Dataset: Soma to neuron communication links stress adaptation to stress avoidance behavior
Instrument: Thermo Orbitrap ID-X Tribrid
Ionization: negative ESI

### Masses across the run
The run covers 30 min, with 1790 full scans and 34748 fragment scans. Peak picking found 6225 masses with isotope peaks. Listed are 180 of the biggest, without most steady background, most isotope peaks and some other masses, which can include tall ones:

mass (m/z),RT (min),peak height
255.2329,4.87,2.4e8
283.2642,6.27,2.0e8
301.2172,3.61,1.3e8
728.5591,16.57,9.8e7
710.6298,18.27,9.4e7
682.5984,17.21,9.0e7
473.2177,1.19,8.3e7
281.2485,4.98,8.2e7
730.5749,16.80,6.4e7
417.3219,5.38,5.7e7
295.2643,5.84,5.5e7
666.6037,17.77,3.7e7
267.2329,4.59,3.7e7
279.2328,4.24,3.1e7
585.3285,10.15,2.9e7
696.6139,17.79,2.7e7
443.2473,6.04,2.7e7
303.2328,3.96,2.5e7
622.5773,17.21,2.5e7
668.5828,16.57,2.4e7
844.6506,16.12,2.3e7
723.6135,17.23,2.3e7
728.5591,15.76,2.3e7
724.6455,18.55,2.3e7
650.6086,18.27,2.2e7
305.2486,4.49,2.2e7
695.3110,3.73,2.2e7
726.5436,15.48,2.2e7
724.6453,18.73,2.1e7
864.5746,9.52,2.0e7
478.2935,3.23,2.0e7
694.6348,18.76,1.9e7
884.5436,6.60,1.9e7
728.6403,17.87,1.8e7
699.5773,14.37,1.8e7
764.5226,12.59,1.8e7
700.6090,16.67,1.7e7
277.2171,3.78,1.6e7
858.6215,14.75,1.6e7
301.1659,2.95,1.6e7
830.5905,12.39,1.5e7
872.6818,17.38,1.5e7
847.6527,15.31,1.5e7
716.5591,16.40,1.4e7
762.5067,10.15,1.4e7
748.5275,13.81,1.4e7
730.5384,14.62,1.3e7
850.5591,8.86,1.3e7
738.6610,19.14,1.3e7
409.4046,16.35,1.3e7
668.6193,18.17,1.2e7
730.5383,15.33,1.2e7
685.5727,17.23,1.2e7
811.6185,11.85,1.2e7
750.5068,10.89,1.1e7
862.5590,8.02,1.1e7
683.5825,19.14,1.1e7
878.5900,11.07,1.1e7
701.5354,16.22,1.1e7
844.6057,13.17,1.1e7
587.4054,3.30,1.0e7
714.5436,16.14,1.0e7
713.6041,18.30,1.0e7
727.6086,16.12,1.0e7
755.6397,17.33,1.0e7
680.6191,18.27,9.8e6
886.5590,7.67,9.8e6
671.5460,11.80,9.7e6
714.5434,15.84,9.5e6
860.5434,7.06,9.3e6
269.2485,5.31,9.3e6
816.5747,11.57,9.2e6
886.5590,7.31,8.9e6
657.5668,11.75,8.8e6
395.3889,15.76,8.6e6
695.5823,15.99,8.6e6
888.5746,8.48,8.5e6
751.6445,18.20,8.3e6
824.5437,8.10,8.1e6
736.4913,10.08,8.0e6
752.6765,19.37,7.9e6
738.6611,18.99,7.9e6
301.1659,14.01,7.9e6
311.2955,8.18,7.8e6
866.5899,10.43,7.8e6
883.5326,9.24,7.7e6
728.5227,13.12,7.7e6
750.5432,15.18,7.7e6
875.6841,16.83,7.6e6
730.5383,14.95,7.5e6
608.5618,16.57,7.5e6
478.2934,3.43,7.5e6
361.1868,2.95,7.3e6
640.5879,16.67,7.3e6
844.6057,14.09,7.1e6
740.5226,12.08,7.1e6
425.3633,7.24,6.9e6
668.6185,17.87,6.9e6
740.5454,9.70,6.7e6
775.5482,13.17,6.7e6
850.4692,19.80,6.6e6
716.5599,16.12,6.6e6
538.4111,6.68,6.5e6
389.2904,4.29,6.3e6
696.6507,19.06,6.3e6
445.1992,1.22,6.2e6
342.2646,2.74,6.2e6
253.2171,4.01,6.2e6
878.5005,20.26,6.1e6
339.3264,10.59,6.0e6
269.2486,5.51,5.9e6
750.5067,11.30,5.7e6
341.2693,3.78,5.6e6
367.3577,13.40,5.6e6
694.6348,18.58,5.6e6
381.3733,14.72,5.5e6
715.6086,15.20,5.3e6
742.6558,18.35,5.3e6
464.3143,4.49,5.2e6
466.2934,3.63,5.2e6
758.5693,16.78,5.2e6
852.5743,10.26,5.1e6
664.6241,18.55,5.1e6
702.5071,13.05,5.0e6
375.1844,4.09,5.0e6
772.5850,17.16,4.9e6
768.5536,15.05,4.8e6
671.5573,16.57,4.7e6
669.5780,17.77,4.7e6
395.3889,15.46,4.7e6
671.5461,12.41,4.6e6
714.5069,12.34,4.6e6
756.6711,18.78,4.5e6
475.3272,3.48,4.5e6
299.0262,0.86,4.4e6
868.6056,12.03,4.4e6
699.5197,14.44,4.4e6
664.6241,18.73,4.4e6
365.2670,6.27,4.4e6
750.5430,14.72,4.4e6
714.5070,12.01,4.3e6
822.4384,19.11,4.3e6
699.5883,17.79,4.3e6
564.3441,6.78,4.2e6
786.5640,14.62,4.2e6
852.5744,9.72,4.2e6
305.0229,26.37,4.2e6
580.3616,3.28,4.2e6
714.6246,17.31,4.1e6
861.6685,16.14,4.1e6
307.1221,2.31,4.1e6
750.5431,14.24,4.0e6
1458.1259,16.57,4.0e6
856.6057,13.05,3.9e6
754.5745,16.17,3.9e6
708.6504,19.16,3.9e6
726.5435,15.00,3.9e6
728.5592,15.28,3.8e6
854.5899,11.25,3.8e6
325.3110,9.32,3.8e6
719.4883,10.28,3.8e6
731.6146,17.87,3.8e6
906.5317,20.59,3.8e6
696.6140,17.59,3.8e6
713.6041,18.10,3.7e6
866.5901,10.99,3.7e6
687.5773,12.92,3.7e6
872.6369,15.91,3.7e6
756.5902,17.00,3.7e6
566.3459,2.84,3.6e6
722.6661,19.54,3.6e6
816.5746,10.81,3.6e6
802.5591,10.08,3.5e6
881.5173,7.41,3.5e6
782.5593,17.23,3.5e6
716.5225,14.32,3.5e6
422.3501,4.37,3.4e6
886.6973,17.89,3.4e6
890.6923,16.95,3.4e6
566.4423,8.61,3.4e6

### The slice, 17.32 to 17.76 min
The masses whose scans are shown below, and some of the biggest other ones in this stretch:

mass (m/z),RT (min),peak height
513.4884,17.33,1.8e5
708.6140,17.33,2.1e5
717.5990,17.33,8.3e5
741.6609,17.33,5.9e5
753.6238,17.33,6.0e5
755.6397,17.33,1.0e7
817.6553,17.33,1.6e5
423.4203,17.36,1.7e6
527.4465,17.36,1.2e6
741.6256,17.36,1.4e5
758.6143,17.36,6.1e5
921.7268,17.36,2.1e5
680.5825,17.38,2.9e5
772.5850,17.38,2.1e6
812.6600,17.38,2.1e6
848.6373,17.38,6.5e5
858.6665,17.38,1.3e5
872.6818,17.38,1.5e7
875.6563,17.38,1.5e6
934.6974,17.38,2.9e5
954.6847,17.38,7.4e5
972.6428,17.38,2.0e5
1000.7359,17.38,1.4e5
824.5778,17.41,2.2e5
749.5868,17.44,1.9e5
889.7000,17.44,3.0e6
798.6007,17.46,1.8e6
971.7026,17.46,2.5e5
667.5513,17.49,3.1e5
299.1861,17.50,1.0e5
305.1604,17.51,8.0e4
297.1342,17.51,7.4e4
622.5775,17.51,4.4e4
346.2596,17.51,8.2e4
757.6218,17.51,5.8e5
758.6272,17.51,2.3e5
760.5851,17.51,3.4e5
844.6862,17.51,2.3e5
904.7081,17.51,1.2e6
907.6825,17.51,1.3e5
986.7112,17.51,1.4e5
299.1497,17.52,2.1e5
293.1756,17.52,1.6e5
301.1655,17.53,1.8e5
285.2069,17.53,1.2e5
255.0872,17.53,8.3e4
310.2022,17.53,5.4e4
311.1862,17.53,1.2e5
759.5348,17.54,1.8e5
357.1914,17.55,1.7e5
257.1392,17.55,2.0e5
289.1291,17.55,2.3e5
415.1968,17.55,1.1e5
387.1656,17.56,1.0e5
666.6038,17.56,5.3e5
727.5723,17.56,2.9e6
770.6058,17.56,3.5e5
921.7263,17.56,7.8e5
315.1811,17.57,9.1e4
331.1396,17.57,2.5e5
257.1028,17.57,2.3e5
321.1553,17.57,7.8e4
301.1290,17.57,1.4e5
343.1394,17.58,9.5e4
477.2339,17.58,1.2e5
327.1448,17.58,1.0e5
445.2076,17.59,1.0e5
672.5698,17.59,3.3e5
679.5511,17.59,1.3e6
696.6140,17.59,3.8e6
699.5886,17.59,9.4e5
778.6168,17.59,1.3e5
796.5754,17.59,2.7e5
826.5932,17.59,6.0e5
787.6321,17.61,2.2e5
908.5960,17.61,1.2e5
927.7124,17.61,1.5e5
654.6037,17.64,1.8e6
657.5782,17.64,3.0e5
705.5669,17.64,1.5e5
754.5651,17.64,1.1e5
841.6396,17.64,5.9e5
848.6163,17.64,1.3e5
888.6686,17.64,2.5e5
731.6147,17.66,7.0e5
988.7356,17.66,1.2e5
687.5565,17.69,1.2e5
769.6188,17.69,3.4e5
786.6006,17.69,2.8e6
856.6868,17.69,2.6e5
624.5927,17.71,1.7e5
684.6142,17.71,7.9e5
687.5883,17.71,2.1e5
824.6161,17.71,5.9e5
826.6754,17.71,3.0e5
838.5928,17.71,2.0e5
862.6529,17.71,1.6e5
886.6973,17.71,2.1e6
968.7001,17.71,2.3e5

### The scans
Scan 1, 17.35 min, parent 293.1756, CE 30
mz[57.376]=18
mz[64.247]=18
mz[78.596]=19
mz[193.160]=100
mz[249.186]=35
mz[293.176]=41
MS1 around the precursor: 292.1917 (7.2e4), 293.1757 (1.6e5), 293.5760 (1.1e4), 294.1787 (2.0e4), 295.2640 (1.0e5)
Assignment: C17H25O4-; most likely C17H26O4 as [M-H]-. No structure assigned. This scan alone may not settle the call.
Annotated peaks:
  293.176 precursor
  249.186 C16H25O2- loss of CO2
  193.160 C13H21O-

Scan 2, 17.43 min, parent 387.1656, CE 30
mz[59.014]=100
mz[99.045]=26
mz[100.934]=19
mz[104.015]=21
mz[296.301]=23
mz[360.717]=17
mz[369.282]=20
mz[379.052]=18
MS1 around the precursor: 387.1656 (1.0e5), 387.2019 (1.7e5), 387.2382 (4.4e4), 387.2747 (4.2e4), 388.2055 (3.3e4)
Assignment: Composition C18H27O9-; not identified further. This scan alone may not settle the call. The spectrum may be mixed.
Annotated peaks:
  99.045 C5H7O2-
  59.014 C2H3O2-

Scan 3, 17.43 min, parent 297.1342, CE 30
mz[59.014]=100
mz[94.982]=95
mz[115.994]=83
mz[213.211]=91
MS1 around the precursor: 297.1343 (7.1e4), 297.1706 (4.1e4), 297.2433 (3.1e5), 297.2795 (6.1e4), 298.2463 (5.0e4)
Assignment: Ion formula probably C15H21O6-. This scan alone may not settle the call. The spectrum may be mixed.

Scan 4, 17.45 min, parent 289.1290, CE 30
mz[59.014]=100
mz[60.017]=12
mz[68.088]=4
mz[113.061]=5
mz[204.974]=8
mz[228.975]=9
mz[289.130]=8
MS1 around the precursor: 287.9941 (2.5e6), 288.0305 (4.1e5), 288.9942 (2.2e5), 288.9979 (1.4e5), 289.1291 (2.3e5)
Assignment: Ion formula probably C13H21O7-. This scan alone may not settle the call. The spectrum may be mixed.
Annotated peaks:
  289.130 precursor
  113.061 C6H9O2-
  59.014 C2H3O2-

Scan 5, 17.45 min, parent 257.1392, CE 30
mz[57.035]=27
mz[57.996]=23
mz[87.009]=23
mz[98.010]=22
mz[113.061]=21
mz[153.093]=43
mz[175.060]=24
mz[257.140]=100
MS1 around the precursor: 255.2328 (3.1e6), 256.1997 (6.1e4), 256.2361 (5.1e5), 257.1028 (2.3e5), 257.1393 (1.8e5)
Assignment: Composition C13H21O5-; not identified further. This scan alone may not settle the call. The spectrum may be mixed.
Annotated peaks:
  257.140 precursor
  175.060 C7H11O5- loss of C6H10
  153.093 C9H13O2-
  113.061 C6H9O2-
  87.009 C3H3O3-
  57.035 C3H5O-

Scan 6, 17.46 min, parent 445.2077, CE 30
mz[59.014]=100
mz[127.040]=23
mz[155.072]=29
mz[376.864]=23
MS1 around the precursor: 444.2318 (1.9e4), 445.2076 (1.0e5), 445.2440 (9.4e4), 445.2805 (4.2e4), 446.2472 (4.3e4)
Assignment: Ion formula probably C21H33O10-. This scan alone may not settle the call. The spectrum may be mixed.
Annotated peaks:
  155.072 C8H11O3-
  127.040 C6H7O3-
  59.014 C2H3O2-

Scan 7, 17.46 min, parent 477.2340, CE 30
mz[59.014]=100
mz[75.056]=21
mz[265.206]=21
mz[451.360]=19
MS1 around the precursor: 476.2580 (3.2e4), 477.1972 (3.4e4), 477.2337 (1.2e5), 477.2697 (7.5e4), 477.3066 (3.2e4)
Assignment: Composition C22H37O11-; not identified further. This scan alone may not settle the call. The spectrum may be mixed.
Annotated peaks:
  59.014 C2H3O2-

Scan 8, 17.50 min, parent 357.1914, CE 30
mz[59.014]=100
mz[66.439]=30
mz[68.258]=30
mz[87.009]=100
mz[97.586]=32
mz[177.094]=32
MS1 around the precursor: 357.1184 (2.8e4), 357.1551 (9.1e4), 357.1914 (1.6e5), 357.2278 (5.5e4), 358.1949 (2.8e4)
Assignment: Composition C18H29O7-; not identified further. The spectrum may be mixed.
Annotated peaks:
  87.009 C3H3O3-
  59.014 C2H3O2-

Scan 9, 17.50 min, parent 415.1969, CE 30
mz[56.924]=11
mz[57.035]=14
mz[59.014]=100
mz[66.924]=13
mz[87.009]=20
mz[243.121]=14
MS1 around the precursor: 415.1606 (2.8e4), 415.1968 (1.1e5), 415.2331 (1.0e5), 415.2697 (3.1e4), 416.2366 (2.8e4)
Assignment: Ion formula probably C20H31O9-. The spectrum may be mixed.
Annotated peaks:
  87.009 C3H3O3-
  59.014 C2H3O2-
  57.035 C3H5O-

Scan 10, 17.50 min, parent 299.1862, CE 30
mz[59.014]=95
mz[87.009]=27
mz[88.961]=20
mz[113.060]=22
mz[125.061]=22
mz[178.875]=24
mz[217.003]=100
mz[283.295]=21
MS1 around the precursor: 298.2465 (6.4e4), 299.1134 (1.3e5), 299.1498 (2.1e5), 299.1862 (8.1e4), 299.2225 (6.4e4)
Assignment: Not annotated. The spectrum may be mixed.

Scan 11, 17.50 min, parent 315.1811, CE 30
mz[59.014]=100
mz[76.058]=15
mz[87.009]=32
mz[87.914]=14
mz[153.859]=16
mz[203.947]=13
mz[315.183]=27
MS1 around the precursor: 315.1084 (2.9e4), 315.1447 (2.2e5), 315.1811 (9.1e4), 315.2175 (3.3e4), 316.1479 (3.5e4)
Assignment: Ion formula probably C16H27O6-. The spectrum may be mixed.
Annotated peaks:
  315.183 precursor
  87.009 C3H3O3-
  59.014 C2H3O2-

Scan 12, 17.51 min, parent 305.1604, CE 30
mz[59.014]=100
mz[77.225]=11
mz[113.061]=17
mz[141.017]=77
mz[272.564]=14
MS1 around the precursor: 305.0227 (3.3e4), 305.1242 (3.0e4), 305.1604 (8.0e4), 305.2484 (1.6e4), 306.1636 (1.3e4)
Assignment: Ion formula probably C14H25O7-. This scan alone may not settle the call. The spectrum may be mixed.
Annotated peaks:
  113.061 C6H9O2-
  59.014 C2H3O2-

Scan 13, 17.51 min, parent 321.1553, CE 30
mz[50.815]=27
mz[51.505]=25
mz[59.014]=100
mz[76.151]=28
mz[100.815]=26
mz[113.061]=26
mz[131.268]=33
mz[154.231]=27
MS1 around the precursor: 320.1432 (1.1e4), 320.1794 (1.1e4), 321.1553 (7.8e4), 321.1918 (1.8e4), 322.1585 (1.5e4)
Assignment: Composition C14H25O8-; not identified further. This scan alone may not settle the call. Some main peaks are unassigned, so the spectrum may be mixed.

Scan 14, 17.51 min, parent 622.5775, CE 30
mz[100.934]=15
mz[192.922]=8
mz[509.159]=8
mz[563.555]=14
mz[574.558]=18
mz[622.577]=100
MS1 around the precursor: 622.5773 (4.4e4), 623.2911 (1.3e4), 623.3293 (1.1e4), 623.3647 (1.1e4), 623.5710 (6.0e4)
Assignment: Ion formula probably C39H76NO4-. The spectrum may be mixed.

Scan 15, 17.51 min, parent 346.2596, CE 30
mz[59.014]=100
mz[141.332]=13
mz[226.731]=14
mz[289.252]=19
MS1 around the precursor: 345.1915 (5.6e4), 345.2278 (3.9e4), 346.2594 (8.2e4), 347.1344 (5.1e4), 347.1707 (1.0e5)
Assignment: Composition C18H36NO5-; not identified further. This scan alone may not settle the call. The spectrum may be mixed.
Annotated peaks:
  59.014 C2H3O2-

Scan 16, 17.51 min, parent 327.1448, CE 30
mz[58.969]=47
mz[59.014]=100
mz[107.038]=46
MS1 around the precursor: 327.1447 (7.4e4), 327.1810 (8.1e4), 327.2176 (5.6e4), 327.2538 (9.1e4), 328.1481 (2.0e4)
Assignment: Ion formula probably C16H23O7-. This scan alone may not settle the call. The spectrum may be mixed.
Annotated peaks:
  59.014 C2H3O2-

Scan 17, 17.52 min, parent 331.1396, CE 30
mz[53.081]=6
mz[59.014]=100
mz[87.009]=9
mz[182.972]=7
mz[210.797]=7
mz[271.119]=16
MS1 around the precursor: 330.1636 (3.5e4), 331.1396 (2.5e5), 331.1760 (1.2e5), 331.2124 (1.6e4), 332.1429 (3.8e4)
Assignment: Composition C15H23O8-; not identified further.
Annotated peaks:
  271.119 C13H19O6- loss of C2H4O2
  87.009 C3H3O3-
  59.014 C2H3O2-

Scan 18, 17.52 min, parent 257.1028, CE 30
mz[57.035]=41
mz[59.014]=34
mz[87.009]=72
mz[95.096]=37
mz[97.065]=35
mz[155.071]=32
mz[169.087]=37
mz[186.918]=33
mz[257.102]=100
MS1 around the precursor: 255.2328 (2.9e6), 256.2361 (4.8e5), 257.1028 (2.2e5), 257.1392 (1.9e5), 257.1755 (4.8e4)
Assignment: Composition C12H17O6-; not identified further.
Annotated peaks:
  257.102 precursor
  169.087 C9H13O3- loss of C3H4O3
  155.071 C8H11O3-
  97.065 C6H9O-
  87.009 C3H3O3-
  59.014 C2H3O2-
  57.035 C3H5O-

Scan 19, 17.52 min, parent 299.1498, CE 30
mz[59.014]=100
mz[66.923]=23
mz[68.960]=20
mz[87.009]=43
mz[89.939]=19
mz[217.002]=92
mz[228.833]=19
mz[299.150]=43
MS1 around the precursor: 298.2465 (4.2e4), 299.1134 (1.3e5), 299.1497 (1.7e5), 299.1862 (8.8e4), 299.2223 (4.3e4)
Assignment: Composition C15H23O6-; not identified further. Another ion of the same compound would help confirm this. The spectrum may be mixed.

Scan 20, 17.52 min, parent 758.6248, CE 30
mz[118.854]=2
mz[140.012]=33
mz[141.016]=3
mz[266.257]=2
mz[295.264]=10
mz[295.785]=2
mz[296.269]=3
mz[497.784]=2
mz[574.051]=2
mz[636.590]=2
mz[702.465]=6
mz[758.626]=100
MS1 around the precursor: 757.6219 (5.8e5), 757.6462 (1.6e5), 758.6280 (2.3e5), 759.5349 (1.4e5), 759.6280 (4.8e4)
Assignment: Tentatively the lipid PE-Cer 41:1;O2 (C43H87N2O6P, [M-H]-). What was isolated is the M+1 isotope of that ion.

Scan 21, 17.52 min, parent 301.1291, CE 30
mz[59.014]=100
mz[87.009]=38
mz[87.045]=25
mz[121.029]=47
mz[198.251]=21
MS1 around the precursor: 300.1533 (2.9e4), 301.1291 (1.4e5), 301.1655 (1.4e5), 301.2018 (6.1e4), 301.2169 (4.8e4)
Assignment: Ion formula probably C14H21O7-. The spectrum may be mixed.
Annotated peaks:
  121.029 C7H5O2-
  87.045 C4H7O2-
  87.009 C3H3O3-
  59.014 C2H3O2-

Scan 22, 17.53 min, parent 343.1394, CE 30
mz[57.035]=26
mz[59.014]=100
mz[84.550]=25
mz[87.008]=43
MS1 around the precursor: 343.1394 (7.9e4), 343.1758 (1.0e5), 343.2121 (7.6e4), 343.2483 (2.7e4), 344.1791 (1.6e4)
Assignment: Composition C16H23O8-; not identified further. The spectrum may be mixed.
Annotated peaks:
  87.008 C3H3O3-
  59.014 C2H3O2-
  57.035 C3H5O-

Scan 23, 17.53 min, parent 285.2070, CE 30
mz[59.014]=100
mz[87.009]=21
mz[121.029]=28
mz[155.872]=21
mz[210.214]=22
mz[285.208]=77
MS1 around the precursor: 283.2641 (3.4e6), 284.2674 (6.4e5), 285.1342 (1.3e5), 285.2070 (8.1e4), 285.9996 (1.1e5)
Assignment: Ion formula probably C16H29O4-. The spectrum may be mixed.
Annotated peaks:
  285.208 precursor
  121.029 C7H5O2-
  87.009 C3H3O3-
  59.014 C2H3O2-

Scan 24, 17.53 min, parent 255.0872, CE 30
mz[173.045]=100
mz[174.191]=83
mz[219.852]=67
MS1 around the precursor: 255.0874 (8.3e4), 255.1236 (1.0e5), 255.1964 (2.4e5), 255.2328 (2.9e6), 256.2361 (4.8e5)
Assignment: Ion formula probably C12H15O6-. This scan alone may not settle the call. The spectrum may be mixed.

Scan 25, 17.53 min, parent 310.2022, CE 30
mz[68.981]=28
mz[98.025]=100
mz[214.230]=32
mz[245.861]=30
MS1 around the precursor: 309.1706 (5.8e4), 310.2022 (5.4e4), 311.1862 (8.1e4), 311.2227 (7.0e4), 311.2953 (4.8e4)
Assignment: Ion formula probably C17H28NO4-. This scan alone may not settle the call.
Annotated peaks:
  98.025 C4H4NO2-

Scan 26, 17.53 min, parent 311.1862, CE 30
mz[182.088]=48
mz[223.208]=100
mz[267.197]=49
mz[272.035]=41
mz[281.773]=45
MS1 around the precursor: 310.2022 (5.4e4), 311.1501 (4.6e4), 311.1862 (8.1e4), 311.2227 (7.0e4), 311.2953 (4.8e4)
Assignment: C17H27O5-; most likely C17H28O5 as [M-H]-. No structure assigned. The spectrum may be mixed.
Structure candidates for C17H28O5 [M-H]-, most likely first:
  COC(C)(C)CCCC(C)CC=C(C(=O)O)C(C)=CC(=O)O: 0.48
  none of these: 0.52
Annotated peaks:
  267.197 C16H27O3- loss of CO2
  223.208 C15H27O- loss of C2O4

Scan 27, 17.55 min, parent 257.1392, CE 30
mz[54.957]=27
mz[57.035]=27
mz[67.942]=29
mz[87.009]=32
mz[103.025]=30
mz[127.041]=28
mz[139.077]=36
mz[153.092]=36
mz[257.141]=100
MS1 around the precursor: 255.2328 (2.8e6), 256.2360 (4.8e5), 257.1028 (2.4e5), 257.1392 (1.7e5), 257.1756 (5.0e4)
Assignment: Composition C13H21O5-; not identified further. This scan alone may not settle the call. The spectrum may be mixed.
Annotated peaks:
  257.141 precursor
  153.092 C9H13O2-
  139.077 C8H11O2-
  127.041 C6H7O3-
  87.009 C3H3O3-
  57.035 C3H5O-

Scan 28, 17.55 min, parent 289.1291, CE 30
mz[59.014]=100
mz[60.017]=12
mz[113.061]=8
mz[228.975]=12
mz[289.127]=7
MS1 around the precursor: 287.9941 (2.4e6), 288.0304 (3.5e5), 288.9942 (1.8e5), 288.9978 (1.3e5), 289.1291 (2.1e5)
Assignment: Ion formula probably C13H21O7-. The spectrum may be mixed.
Annotated peaks:
  289.127 precursor
  113.061 C6H9O2-
  59.014 C2H3O2-

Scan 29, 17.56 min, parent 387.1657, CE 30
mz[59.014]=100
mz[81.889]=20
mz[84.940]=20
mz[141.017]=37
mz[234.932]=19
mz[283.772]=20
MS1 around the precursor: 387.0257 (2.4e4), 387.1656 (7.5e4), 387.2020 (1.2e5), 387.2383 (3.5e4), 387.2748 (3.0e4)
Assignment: Ion formula probably C18H27O9-. This scan alone may not settle the call. The spectrum may be mixed.

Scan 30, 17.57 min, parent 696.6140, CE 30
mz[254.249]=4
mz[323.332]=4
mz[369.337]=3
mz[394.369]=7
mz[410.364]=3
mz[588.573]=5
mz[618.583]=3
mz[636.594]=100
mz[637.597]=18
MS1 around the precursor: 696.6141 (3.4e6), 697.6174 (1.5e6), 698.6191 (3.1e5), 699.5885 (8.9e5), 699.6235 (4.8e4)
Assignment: Composition C42H82NO6-; not identified further.
Annotated peaks:
  636.594 C40H78NO4- loss of C2H4O2
  588.573 C39H74NO2-
  394.369 C25H48NO2-
  323.332 C22H43O-

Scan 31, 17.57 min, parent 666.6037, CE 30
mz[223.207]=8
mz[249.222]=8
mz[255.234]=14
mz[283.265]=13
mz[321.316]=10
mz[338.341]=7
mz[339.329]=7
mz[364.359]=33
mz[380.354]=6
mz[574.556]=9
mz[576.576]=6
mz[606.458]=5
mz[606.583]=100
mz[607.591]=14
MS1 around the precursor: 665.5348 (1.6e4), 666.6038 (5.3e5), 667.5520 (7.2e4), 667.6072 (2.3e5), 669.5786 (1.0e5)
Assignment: C41H80NO5-; most likely C39H77NO3 as [M+CH3COO]-. No structure assigned. Class: Sphingolipids.
Annotated peaks:
  606.583 C39H76NO3- loss of C2H4O2
  574.556 C38H72NO2- loss of C3H8O3
  364.359 C24H46NO-
  321.316 C22H41O-
  283.265 C18H35O2-
  255.234 C16H31O2-
  249.222 C17H29O-
  223.207 C15H27O-

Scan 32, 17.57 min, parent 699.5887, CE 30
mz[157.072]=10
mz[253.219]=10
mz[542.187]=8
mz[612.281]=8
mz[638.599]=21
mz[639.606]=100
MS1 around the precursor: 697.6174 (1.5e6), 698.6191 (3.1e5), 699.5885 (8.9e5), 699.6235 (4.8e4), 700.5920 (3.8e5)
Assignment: Elutes with scan 30, and the two masses fit one molecule, C40H79NO4, as [M+CH3COO]- there and [M+NO3]- here. Without that clue: Likely inorganic or metal-containing ion. This scan alone may not settle the call.

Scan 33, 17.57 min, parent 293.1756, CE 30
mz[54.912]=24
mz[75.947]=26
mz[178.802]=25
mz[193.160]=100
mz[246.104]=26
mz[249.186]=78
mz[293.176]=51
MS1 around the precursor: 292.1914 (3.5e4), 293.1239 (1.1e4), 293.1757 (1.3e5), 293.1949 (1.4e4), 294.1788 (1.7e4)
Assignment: Ion formula probably C17H25O4-.
Annotated peaks:
  293.176 precursor
  249.186 C16H25O2- loss of CO2
  193.160 C13H21O-

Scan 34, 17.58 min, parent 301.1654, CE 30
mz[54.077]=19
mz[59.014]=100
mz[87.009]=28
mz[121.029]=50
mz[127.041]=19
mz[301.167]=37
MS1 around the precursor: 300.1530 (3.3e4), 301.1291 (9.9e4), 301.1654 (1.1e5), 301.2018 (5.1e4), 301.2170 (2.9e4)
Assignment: Composition C15H25O6-; not identified further.
Annotated peaks:
  301.167 precursor
  121.029 C7H5O2-
  87.009 C3H3O3-
  59.014 C2H3O2-

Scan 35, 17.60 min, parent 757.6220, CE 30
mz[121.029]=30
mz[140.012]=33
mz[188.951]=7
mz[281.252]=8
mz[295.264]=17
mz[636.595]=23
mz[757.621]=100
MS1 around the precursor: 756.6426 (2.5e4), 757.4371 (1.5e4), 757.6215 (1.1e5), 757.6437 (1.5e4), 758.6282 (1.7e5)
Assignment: Unknown.

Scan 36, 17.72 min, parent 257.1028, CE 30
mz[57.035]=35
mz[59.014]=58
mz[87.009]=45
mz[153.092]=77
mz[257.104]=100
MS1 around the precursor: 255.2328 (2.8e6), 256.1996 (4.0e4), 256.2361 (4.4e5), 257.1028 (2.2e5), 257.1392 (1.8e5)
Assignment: Composition C12H17O6-; not identified further.
Annotated peaks:
  257.104 precursor
  153.092 C9H13O2-
  87.009 C3H3O3-
  59.014 C2H3O2-
  57.035 C3H5O-

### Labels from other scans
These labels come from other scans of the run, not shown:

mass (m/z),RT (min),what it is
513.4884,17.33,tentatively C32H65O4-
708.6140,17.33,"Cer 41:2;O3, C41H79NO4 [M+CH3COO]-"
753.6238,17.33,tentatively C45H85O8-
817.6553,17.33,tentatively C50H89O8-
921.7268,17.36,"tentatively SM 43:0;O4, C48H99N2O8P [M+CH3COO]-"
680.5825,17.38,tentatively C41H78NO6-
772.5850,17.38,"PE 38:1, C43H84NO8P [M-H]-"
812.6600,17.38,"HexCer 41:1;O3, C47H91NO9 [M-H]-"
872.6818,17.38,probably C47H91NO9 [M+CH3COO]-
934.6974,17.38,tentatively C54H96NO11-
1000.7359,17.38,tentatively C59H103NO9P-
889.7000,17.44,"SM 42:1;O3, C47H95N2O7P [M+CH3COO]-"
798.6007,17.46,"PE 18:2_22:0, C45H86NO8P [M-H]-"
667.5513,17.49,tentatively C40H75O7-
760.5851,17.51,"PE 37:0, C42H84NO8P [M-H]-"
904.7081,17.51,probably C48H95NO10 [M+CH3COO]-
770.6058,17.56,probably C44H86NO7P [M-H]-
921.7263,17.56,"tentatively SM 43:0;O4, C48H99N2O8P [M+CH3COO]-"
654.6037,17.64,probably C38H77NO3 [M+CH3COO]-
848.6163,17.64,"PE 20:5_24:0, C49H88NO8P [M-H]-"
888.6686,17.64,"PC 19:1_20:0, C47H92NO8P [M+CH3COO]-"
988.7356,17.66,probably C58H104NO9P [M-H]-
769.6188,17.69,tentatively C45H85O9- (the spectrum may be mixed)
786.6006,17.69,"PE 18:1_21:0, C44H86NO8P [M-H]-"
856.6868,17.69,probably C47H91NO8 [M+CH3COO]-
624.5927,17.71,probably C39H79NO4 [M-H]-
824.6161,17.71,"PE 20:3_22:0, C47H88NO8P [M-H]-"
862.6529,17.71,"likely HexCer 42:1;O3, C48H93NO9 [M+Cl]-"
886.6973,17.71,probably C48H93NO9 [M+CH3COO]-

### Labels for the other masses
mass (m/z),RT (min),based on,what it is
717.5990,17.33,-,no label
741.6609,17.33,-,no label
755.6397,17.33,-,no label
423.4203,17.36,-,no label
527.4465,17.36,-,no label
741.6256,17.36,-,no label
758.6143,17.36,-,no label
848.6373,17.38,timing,probably [M+Cl]- of the molecule that gives 812.6600 (HexCer 41:1;O3)
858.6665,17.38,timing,probably [M+HCOO]- of the molecule that gives 812.6600 (HexCer 41:1;O3)
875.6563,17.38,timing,probably [M+NO3]- of the molecule that gives 812.6600 (HexCer 41:1;O3)
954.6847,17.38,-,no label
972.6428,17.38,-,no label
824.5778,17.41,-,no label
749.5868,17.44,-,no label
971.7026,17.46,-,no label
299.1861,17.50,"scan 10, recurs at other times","no label (perhaps background, or a peak's tail)"
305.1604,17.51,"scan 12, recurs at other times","tentatively C14H25O7- (the spectrum may be mixed) (perhaps background, or a peak's tail)"
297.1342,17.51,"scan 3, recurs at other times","tentatively C15H21O6- (the spectrum may be mixed) (perhaps background, or a peak's tail)"
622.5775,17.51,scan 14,tentatively C39H76NO4- (the spectrum may be mixed)
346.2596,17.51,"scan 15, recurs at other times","probably C18H36NO5- (the spectrum may be mixed) (perhaps background, or a peak's tail)"
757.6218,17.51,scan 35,no label
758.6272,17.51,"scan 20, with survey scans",probably an isotope peak of 757.6218
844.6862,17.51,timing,probably [M-H]- of the molecule that gives 904.7081 (C48H95NO10)
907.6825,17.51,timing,probably [M+NO3]- of the molecule that gives 904.7081 (C48H95NO10)
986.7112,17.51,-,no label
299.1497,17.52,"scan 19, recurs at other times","probably C15H23O6- (the spectrum may be mixed) (perhaps background, or a peak's tail)"
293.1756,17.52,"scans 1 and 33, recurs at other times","probably C17H26O4 [M-H]- (perhaps background, or a peak's tail)"
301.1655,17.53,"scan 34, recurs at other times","C15H25O6- (perhaps background, or a peak's tail)"
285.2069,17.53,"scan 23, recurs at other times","tentatively C16H29O4- (the spectrum may be mixed) (perhaps background, or a peak's tail)"
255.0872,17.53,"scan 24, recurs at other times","tentatively C12H15O6- (the spectrum may be mixed) (perhaps background, or a peak's tail)"
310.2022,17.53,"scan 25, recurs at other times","tentatively C17H28NO4- (perhaps background, or a peak's tail)"
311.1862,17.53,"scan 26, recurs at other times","probably C17H28O5 [M-H]- (the spectrum may be mixed) (perhaps background, or a peak's tail)"
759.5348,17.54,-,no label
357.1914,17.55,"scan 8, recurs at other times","C18H29O7- (the spectrum may be mixed) (perhaps background, or a peak's tail)"
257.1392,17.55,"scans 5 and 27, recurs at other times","probably C13H21O5- (the spectrum may be mixed) (perhaps background, or a peak's tail)"
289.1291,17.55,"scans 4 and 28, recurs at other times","tentatively C13H21O7- (the spectrum may be mixed) (perhaps background, or a peak's tail)"
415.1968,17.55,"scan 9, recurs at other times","tentatively C20H31O9- (the spectrum may be mixed) (perhaps background, or a peak's tail)"
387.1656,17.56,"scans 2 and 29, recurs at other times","probably C18H27O9- (the spectrum may be mixed) (perhaps background, or a peak's tail)"
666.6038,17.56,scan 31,probably C39H77NO3 [M+CH3COO]-
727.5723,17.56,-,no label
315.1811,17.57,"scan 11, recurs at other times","tentatively C16H27O6- (the spectrum may be mixed) (perhaps background, or a peak's tail)"
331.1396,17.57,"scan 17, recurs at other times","C15H23O8- (perhaps background, or a peak's tail)"
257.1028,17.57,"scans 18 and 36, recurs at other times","C12H17O6- (perhaps background, or a peak's tail)"
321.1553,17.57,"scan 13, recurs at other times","probably C14H25O8- (the spectrum may be mixed) (perhaps background, or a peak's tail)"
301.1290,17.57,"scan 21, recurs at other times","tentatively C14H21O7- (the spectrum may be mixed) (perhaps background, or a peak's tail)"
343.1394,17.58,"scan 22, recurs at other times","C16H23O8- (the spectrum may be mixed) (perhaps background, or a peak's tail)"
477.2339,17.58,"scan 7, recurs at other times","probably C22H37O11- (the spectrum may be mixed) (perhaps background, or a peak's tail)"
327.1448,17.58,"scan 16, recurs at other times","tentatively C16H23O7- (the spectrum may be mixed) (perhaps background, or a peak's tail)"
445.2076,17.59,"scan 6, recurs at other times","tentatively C21H33O10- (the spectrum may be mixed) (perhaps background, or a peak's tail)"
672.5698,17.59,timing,probably [M+Cl]- of the molecule that gives 696.6140 (C40H79NO4)
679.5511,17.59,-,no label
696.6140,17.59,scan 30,"C42H82NO6-, which with 672.5698 and 699.5886 fits [M+CH3COO]- of C40H79NO4"
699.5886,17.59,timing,probably [M+NO3]- of the molecule that gives 696.6140 (C40H79NO4)
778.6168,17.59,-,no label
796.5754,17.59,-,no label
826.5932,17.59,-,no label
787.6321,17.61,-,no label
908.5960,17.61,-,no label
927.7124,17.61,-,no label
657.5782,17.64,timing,probably [M+NO3]- of the molecule that gives 654.6037 (C38H77NO3)
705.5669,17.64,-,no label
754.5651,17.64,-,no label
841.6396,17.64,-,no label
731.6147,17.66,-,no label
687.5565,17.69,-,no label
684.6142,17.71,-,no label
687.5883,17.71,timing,probably [M+NO3]- of the molecule that gives 624.5927 (C39H79NO4)
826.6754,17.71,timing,probably [M-H]- of the molecule that gives 862.6529 (likely HexCer 42:1;O3)
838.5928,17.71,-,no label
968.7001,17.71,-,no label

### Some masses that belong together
- At 17.38 min, 4 masses probably come from one molecule, HexCer 41:1;O3 (C47H91NO9): 812.6600 [M-H]-, 858.6665 [M+HCOO]-, 848.6373 [M+Cl]- and 875.6563 [M+NO3]-.
- At 17.51 min, 3 masses probably come from one molecule, C48H95NO10: 904.7081 [M+CH3COO]-, 844.6862 [M-H]- and 907.6825 [M+NO3]-.
- At 17.59 min, 3 masses probably come from one molecule, C40H79NO4: 696.6140 [M+CH3COO]-, 672.5698 [M+Cl]- and 699.5886 [M+NO3]-.
- At 17.64 min, 2 masses probably come from one molecule, C38H77NO3: 654.6037 [M+CH3COO]- and 657.5782 [M+NO3]-.
- At 17.71 min, 2 masses probably come from one molecule, likely HexCer 42:1;O3 (C48H93NO9): 862.6529 [M+Cl]- and 826.6754 [M-H]-.
- At 17.71 min, 2 masses probably come from one molecule, C39H79NO4: 624.5927 [M-H]- and 687.5883 [M+NO3]-.